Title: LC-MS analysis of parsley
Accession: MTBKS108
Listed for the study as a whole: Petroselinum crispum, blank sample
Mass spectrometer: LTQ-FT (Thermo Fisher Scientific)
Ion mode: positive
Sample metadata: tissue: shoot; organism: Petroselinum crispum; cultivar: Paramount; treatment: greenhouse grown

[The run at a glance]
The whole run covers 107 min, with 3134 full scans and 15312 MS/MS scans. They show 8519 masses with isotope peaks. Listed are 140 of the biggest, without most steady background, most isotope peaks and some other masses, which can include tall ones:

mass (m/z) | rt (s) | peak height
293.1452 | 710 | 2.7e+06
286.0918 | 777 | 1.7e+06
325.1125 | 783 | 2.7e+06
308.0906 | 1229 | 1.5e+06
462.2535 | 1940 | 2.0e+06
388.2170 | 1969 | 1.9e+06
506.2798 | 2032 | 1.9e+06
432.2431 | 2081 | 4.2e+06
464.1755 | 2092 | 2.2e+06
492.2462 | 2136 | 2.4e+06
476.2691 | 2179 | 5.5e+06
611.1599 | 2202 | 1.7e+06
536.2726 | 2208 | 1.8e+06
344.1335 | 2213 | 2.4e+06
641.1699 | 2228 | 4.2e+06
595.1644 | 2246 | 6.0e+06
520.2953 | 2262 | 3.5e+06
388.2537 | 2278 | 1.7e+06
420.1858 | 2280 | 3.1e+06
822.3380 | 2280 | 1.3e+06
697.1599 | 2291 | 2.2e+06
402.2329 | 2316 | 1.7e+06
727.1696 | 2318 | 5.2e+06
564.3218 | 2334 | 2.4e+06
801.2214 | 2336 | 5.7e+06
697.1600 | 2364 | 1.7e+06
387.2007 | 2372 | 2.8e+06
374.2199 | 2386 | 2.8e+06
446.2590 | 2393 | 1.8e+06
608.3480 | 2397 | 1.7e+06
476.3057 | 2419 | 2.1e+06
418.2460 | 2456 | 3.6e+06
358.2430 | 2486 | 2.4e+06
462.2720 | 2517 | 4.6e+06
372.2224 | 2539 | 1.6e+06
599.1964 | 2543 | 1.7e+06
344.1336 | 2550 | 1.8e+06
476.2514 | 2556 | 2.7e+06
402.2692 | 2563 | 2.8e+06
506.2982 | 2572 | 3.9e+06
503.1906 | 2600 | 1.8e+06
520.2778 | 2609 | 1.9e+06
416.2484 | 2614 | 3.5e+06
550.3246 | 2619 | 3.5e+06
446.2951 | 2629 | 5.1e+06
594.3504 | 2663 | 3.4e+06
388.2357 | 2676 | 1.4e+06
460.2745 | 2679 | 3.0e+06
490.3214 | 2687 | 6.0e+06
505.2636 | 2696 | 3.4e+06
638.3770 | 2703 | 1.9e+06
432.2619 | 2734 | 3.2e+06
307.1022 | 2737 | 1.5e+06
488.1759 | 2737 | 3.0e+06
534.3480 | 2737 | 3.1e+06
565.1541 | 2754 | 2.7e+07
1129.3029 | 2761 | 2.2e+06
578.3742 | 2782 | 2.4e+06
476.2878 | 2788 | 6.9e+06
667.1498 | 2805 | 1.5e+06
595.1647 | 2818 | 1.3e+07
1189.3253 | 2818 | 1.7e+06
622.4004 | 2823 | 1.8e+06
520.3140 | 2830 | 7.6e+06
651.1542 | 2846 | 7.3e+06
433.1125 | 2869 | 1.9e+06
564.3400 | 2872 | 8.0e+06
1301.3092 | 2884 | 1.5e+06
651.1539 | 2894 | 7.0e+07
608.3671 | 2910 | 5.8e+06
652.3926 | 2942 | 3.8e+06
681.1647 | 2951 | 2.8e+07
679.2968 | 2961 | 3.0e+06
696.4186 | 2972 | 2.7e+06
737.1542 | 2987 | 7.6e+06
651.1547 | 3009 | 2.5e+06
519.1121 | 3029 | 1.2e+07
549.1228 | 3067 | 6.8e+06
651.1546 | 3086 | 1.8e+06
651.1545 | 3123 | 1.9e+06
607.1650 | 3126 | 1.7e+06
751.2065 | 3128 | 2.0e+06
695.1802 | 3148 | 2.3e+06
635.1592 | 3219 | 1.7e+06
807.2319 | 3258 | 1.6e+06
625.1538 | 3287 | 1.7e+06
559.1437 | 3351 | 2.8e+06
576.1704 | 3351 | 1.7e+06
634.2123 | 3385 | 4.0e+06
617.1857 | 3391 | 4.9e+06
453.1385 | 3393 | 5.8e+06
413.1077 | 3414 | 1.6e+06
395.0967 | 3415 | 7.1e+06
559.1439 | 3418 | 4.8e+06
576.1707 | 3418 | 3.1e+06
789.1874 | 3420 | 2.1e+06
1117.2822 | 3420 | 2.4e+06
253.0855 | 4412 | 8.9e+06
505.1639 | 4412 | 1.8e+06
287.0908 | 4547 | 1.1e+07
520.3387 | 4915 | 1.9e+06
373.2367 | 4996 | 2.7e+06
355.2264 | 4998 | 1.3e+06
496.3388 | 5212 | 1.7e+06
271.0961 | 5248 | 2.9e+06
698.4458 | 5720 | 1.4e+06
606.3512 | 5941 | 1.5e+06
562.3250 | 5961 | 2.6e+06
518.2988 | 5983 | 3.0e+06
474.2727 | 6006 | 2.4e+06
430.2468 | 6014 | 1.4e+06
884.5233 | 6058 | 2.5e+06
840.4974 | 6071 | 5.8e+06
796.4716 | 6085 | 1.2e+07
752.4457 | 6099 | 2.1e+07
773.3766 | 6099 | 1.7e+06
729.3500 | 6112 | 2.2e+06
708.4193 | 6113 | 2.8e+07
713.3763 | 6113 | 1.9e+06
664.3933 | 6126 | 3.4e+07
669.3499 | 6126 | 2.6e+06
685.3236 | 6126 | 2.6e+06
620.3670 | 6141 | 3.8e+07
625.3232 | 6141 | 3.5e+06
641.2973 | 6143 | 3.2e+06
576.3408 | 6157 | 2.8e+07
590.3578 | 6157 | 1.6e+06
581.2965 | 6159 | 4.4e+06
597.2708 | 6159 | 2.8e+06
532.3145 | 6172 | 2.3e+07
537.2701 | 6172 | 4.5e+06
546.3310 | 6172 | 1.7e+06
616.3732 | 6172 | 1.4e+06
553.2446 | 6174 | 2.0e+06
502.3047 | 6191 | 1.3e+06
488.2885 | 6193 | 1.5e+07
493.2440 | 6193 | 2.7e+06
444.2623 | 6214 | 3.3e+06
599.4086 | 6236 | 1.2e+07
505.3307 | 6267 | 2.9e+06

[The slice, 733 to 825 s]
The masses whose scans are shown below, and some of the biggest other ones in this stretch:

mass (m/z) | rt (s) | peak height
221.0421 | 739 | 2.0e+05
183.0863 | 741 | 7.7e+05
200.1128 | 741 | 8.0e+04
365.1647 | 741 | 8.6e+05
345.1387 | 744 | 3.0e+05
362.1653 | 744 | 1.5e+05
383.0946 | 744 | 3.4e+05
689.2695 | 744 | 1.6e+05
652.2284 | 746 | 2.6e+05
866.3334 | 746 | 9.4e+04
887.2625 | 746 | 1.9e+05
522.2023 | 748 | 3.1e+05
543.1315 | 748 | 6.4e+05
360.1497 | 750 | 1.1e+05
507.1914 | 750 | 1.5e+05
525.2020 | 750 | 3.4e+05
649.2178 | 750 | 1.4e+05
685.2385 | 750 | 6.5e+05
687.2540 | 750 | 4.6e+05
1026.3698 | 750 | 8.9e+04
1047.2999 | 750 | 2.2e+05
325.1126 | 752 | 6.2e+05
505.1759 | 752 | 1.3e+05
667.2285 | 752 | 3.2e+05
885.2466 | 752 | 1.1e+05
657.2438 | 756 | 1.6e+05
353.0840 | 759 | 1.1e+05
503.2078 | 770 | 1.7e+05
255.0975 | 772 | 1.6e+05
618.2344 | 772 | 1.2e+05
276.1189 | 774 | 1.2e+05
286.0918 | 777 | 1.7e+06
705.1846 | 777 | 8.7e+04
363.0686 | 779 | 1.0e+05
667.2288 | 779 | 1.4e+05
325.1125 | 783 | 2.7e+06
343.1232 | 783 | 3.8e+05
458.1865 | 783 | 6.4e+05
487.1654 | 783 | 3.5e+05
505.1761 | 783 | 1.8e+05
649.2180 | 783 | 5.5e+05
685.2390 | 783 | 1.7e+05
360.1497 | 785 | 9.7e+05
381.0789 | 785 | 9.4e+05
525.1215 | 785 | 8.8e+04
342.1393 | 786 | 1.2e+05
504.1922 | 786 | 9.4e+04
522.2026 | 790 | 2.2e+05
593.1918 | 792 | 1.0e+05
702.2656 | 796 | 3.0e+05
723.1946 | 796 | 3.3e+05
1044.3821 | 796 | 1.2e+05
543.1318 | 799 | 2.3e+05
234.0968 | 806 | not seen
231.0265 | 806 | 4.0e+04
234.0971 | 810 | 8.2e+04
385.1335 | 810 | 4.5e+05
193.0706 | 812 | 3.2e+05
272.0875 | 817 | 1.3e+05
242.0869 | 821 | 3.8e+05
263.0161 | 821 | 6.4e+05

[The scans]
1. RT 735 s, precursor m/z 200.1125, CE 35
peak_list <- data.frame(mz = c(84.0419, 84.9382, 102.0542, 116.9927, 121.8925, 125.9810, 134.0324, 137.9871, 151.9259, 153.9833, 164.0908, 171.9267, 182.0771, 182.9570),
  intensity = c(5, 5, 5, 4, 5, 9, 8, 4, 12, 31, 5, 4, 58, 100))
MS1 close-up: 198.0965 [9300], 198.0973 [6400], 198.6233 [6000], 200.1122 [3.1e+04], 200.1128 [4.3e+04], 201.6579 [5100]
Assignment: Best ion formula, uncertain: C6H18NO6+. This ion alone may not settle the call. Much of the strong signal is not assigned to this ion.

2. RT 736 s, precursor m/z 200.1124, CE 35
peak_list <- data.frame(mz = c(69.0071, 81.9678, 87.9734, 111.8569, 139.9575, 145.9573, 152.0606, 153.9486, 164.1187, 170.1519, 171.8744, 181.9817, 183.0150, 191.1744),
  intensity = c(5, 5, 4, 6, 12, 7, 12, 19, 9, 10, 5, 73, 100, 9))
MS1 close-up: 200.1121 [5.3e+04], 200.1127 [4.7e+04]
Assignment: Best ion formula, uncertain: C6H18NO6+. This ion alone may not settle the call. Much of the strong signal is not assigned to this ion.

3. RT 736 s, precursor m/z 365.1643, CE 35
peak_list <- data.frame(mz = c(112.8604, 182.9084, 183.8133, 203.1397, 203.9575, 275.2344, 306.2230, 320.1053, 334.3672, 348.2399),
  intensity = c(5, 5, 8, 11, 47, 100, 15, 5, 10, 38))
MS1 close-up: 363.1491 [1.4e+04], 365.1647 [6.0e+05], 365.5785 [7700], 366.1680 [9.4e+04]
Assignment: Best ion formula, uncertain: C12H29O12+. This ion alone may not settle the call. Much of the strong signal is not assigned to this ion.

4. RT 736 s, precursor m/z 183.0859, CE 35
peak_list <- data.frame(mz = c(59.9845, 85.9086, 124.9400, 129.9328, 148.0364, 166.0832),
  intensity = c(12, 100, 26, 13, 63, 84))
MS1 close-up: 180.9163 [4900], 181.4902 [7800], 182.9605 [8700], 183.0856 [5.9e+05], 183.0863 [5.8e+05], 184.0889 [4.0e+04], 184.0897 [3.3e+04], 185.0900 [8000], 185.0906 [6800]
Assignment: Best ion formula, uncertain: C6H15O6+. The spectrum may be mixed.

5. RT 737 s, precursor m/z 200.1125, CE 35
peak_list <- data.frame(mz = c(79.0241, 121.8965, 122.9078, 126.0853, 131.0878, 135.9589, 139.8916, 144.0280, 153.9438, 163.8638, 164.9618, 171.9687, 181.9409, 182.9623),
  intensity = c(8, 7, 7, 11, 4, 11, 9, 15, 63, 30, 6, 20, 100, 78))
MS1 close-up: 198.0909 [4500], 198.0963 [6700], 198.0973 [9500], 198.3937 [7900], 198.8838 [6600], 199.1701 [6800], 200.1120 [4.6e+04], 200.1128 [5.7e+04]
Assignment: Best ion formula, uncertain: C6H18NO6+. This ion alone may not settle the call. Much of the strong signal is not assigned to this ion.

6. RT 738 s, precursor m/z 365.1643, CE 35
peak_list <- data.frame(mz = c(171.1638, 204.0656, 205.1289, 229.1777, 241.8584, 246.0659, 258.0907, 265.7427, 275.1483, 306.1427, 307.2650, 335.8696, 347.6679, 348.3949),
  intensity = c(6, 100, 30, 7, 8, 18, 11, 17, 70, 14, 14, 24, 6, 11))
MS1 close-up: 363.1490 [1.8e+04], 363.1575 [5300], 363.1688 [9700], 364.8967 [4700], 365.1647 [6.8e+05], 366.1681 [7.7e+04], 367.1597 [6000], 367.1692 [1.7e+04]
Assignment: Best ion formula, uncertain: C12H29O12+. This ion alone may not settle the call. Much of the strong signal is not assigned to this ion.

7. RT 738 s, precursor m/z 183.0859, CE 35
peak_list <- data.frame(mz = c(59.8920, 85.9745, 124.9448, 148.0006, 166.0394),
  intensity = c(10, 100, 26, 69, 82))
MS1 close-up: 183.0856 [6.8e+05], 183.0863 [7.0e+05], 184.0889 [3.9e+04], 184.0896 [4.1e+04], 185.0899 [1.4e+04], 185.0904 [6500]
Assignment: Best ion formula, uncertain: C6H15O6+. A better scan would help confirm this. Much of the strong signal is not assigned to this ion. The spectrum may be mixed.

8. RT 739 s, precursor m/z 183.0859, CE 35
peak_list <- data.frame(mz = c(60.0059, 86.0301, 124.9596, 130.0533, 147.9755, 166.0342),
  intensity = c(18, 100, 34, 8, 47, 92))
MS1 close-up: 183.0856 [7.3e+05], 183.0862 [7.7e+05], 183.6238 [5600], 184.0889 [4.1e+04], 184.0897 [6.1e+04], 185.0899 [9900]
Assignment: Best ion formula, uncertain: C6H15O6+. A better scan would help confirm this. Much of the strong signal is not assigned to this ion. The spectrum may be mixed.

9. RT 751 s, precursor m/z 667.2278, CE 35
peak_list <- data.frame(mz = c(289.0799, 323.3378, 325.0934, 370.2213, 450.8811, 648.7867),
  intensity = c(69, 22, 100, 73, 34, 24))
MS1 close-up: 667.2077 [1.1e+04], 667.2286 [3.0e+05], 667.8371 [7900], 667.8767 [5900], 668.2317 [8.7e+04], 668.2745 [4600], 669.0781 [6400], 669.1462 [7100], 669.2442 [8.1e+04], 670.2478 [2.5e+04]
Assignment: Formula candidates: C37H35N2O10+, score 0.13. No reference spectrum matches.

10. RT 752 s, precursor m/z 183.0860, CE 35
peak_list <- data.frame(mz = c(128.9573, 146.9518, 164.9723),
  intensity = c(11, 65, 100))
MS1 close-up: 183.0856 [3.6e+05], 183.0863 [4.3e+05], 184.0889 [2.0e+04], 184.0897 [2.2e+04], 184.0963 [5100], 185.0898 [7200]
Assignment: Best ion formula, uncertain: C6H15O6+. A better scan would help confirm this. Much of the strong signal is not assigned to this ion.

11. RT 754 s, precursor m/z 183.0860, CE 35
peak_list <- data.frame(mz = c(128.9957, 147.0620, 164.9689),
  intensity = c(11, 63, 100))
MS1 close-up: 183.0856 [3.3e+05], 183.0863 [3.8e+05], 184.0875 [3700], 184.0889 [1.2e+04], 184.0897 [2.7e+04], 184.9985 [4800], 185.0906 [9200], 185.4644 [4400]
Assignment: Best ion formula, uncertain: C6H15O6+. Much of the strong signal is not assigned to this ion.

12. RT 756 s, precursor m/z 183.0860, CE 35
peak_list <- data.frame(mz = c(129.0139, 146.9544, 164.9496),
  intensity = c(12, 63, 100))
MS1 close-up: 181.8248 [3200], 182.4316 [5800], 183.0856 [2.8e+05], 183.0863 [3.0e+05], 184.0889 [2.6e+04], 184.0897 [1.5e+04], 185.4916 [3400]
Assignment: Best ion formula, uncertain: C6H15O6+. A better scan would help confirm this. Much of the strong signal is not assigned to this ion. The spectrum may be mixed.

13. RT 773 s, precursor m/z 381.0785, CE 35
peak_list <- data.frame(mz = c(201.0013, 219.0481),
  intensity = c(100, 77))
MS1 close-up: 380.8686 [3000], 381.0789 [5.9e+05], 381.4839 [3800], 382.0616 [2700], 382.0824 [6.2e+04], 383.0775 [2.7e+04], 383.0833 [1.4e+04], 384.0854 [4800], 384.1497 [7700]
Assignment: Formula candidates: C21H17O5S+, score 0.56; C15H18NaO10+, score 0.29; C13H21N2O7S2+, score 0.15. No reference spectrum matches.

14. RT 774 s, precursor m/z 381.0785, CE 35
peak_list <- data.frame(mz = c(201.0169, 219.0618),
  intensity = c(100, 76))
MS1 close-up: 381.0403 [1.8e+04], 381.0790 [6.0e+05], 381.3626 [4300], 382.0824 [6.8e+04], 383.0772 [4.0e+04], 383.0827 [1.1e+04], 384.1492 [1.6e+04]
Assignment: Formula candidates: C13H21N2O7S2+, score 0.16. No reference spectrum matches.

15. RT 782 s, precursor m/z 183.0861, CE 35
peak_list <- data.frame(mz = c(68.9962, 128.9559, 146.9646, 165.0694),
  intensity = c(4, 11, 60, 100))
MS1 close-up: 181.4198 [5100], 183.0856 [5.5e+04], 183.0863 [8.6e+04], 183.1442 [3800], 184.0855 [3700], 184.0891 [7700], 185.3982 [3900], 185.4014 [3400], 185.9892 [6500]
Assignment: Best ion formula, uncertain: C6H15O6+. Much of the strong signal is not assigned to this ion.

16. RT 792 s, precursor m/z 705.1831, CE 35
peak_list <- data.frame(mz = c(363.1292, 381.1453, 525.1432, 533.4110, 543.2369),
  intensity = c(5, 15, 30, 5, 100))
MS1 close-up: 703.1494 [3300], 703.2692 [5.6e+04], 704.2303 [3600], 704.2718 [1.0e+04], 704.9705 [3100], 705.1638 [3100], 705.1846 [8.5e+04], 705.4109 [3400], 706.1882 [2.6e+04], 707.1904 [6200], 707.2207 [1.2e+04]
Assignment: Ion C31H36F3O13S+; neutral C31H35F3O13S, RDBE 13; structure open.
Assigned peaks:
  543.2369 C30H36FO8+

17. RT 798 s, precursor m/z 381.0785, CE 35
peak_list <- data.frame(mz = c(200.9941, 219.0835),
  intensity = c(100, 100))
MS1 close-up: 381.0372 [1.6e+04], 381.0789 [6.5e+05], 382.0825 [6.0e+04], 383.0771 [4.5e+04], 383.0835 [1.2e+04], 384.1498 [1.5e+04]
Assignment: Formula candidates: C15H18NaO10+, score 0.64. If right, neutral C15H18O10, [M+Na]+. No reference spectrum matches.

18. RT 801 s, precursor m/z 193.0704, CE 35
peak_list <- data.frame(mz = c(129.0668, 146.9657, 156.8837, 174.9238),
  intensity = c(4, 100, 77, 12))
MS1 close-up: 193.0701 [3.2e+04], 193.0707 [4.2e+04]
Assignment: Best ion formula, uncertain: C7H13O6+. A better scan would help confirm this. Much of the strong signal is not assigned to this ion.

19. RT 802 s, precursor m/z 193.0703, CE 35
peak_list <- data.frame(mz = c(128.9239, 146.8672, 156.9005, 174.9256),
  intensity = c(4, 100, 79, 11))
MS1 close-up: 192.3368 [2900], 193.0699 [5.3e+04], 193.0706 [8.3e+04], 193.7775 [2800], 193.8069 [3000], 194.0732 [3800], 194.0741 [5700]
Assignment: Best ion formula, uncertain: C7H13O6+. A better scan would help confirm this. Much of the strong signal is not assigned to this ion.

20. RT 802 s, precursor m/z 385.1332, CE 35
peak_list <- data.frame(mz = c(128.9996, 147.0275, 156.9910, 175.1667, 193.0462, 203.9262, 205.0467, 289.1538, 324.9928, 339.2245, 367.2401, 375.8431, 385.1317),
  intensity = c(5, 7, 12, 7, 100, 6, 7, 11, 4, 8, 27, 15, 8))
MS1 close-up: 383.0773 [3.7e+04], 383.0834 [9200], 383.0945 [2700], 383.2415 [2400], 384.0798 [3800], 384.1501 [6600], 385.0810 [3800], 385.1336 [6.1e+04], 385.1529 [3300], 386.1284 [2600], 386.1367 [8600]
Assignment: No formula scored well. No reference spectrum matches.

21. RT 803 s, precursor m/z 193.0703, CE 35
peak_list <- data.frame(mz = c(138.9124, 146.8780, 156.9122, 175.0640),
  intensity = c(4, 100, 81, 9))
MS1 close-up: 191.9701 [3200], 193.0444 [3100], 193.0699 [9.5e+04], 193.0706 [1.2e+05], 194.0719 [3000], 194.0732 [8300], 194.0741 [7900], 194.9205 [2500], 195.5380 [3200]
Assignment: Best ion formula, uncertain: C7H13O6+. Much of the strong signal is not assigned to this ion.

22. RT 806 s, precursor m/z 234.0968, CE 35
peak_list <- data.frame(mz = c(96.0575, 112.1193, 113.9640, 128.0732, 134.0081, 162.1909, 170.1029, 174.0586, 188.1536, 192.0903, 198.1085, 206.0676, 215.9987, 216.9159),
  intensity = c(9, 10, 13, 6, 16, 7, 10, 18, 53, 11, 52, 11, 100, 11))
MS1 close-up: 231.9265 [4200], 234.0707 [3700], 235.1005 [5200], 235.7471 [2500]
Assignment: Best ion formula, uncertain: C9H16NO6+. This ion alone may not settle the call. Much of the strong signal is not assigned to this ion.

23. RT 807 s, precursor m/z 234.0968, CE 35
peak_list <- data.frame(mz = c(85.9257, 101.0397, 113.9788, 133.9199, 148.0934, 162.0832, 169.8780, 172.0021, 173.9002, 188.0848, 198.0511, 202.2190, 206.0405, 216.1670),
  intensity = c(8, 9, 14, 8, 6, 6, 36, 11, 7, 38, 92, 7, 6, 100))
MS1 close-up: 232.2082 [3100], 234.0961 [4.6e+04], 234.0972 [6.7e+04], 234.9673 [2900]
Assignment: Best ion formula, uncertain: C9H16NO6+. This ion alone may not settle the call. Much of the strong signal is not assigned to this ion.

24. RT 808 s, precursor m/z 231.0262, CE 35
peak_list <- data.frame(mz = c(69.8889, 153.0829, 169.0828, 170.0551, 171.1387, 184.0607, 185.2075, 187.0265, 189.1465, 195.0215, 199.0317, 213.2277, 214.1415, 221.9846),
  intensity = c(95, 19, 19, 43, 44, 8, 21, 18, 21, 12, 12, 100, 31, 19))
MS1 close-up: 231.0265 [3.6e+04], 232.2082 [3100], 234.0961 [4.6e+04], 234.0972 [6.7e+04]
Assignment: Best ion formula, uncertain: C7H12KO6+. This ion alone may not settle the call. Much of the strong signal is not assigned to this ion.

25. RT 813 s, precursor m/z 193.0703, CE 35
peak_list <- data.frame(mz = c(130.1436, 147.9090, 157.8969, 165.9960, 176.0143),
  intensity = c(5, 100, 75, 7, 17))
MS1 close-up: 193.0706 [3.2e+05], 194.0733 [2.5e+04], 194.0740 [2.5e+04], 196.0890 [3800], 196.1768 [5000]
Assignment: Best ion formula, uncertain: C7H13O6+. A better scan would help confirm this. Much of the strong signal is not assigned to this ion.

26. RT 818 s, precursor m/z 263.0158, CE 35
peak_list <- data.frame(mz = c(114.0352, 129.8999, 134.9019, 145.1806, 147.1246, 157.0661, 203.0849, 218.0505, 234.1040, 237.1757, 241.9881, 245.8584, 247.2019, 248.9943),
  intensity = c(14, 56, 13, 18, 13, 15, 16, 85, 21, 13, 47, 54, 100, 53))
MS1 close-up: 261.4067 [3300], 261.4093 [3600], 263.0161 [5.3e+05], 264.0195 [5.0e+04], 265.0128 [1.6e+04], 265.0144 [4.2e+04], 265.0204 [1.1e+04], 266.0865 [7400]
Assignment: No formula scored well. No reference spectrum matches.

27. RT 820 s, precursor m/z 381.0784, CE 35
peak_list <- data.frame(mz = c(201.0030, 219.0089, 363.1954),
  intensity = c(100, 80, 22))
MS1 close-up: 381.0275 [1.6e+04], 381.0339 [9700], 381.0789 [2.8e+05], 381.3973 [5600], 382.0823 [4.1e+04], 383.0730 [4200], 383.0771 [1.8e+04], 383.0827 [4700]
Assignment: Formula candidates: C12H17N2O12+, score 0.26. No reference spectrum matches.

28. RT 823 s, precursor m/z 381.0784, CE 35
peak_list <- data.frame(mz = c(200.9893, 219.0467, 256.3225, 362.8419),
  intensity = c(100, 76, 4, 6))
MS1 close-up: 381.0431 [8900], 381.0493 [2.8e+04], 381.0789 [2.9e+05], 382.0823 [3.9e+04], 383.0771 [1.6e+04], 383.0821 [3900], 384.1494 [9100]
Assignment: No formula scored well. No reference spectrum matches.

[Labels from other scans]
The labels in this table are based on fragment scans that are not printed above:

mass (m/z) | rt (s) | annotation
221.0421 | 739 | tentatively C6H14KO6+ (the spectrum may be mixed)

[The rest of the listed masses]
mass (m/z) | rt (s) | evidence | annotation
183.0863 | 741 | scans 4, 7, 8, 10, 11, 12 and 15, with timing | probably [M+H]+ of the molecule that gives 221.0421 (tentatively C6H14O6)
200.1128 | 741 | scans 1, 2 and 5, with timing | probably [M+NH4]+ of the molecule that gives 221.0421 (tentatively C6H14O6)
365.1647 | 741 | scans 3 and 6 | tentatively C12H29O12+ (the spectrum may be mixed)
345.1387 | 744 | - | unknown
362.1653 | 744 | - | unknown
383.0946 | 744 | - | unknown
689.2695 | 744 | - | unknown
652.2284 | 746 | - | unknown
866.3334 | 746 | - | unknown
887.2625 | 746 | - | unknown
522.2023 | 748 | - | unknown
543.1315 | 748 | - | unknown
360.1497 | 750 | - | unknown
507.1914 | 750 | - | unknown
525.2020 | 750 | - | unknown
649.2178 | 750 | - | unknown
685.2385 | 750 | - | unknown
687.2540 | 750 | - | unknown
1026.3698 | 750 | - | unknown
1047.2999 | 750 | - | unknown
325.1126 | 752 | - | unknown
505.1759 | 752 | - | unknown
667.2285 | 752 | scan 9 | unknown
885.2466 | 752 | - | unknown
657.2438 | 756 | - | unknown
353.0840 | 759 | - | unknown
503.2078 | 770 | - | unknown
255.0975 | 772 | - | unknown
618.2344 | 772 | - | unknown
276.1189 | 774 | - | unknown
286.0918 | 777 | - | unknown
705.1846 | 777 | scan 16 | C31H36F3O13S+
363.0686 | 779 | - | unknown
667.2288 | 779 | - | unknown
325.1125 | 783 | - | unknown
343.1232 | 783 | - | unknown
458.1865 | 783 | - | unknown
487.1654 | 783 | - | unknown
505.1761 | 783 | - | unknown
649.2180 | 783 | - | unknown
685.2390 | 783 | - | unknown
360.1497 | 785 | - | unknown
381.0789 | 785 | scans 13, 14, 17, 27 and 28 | unknown
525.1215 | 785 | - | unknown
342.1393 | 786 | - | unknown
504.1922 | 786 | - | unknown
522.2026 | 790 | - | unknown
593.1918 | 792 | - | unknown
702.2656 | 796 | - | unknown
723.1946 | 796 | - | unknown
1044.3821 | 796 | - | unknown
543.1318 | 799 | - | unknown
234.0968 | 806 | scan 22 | tentatively C9H16NO6+ (the spectrum may be mixed) (not in the survey scan, so doubtful)
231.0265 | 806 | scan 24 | tentatively C7H12KO6+ (the spectrum may be mixed)
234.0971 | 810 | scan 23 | tentatively C9H16NO6+ (the spectrum may be mixed)
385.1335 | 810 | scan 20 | unknown
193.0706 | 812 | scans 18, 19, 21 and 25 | tentatively C7H13O6+ (the spectrum may be mixed)
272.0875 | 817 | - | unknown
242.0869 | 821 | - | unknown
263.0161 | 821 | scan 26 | unknown

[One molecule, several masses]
- At 739 s, 3 masses probably come from one molecule, C6H14O6: 221.0421 [M+K]+, 183.0863 [M+H]+ and 200.1128 [M+NH4]+.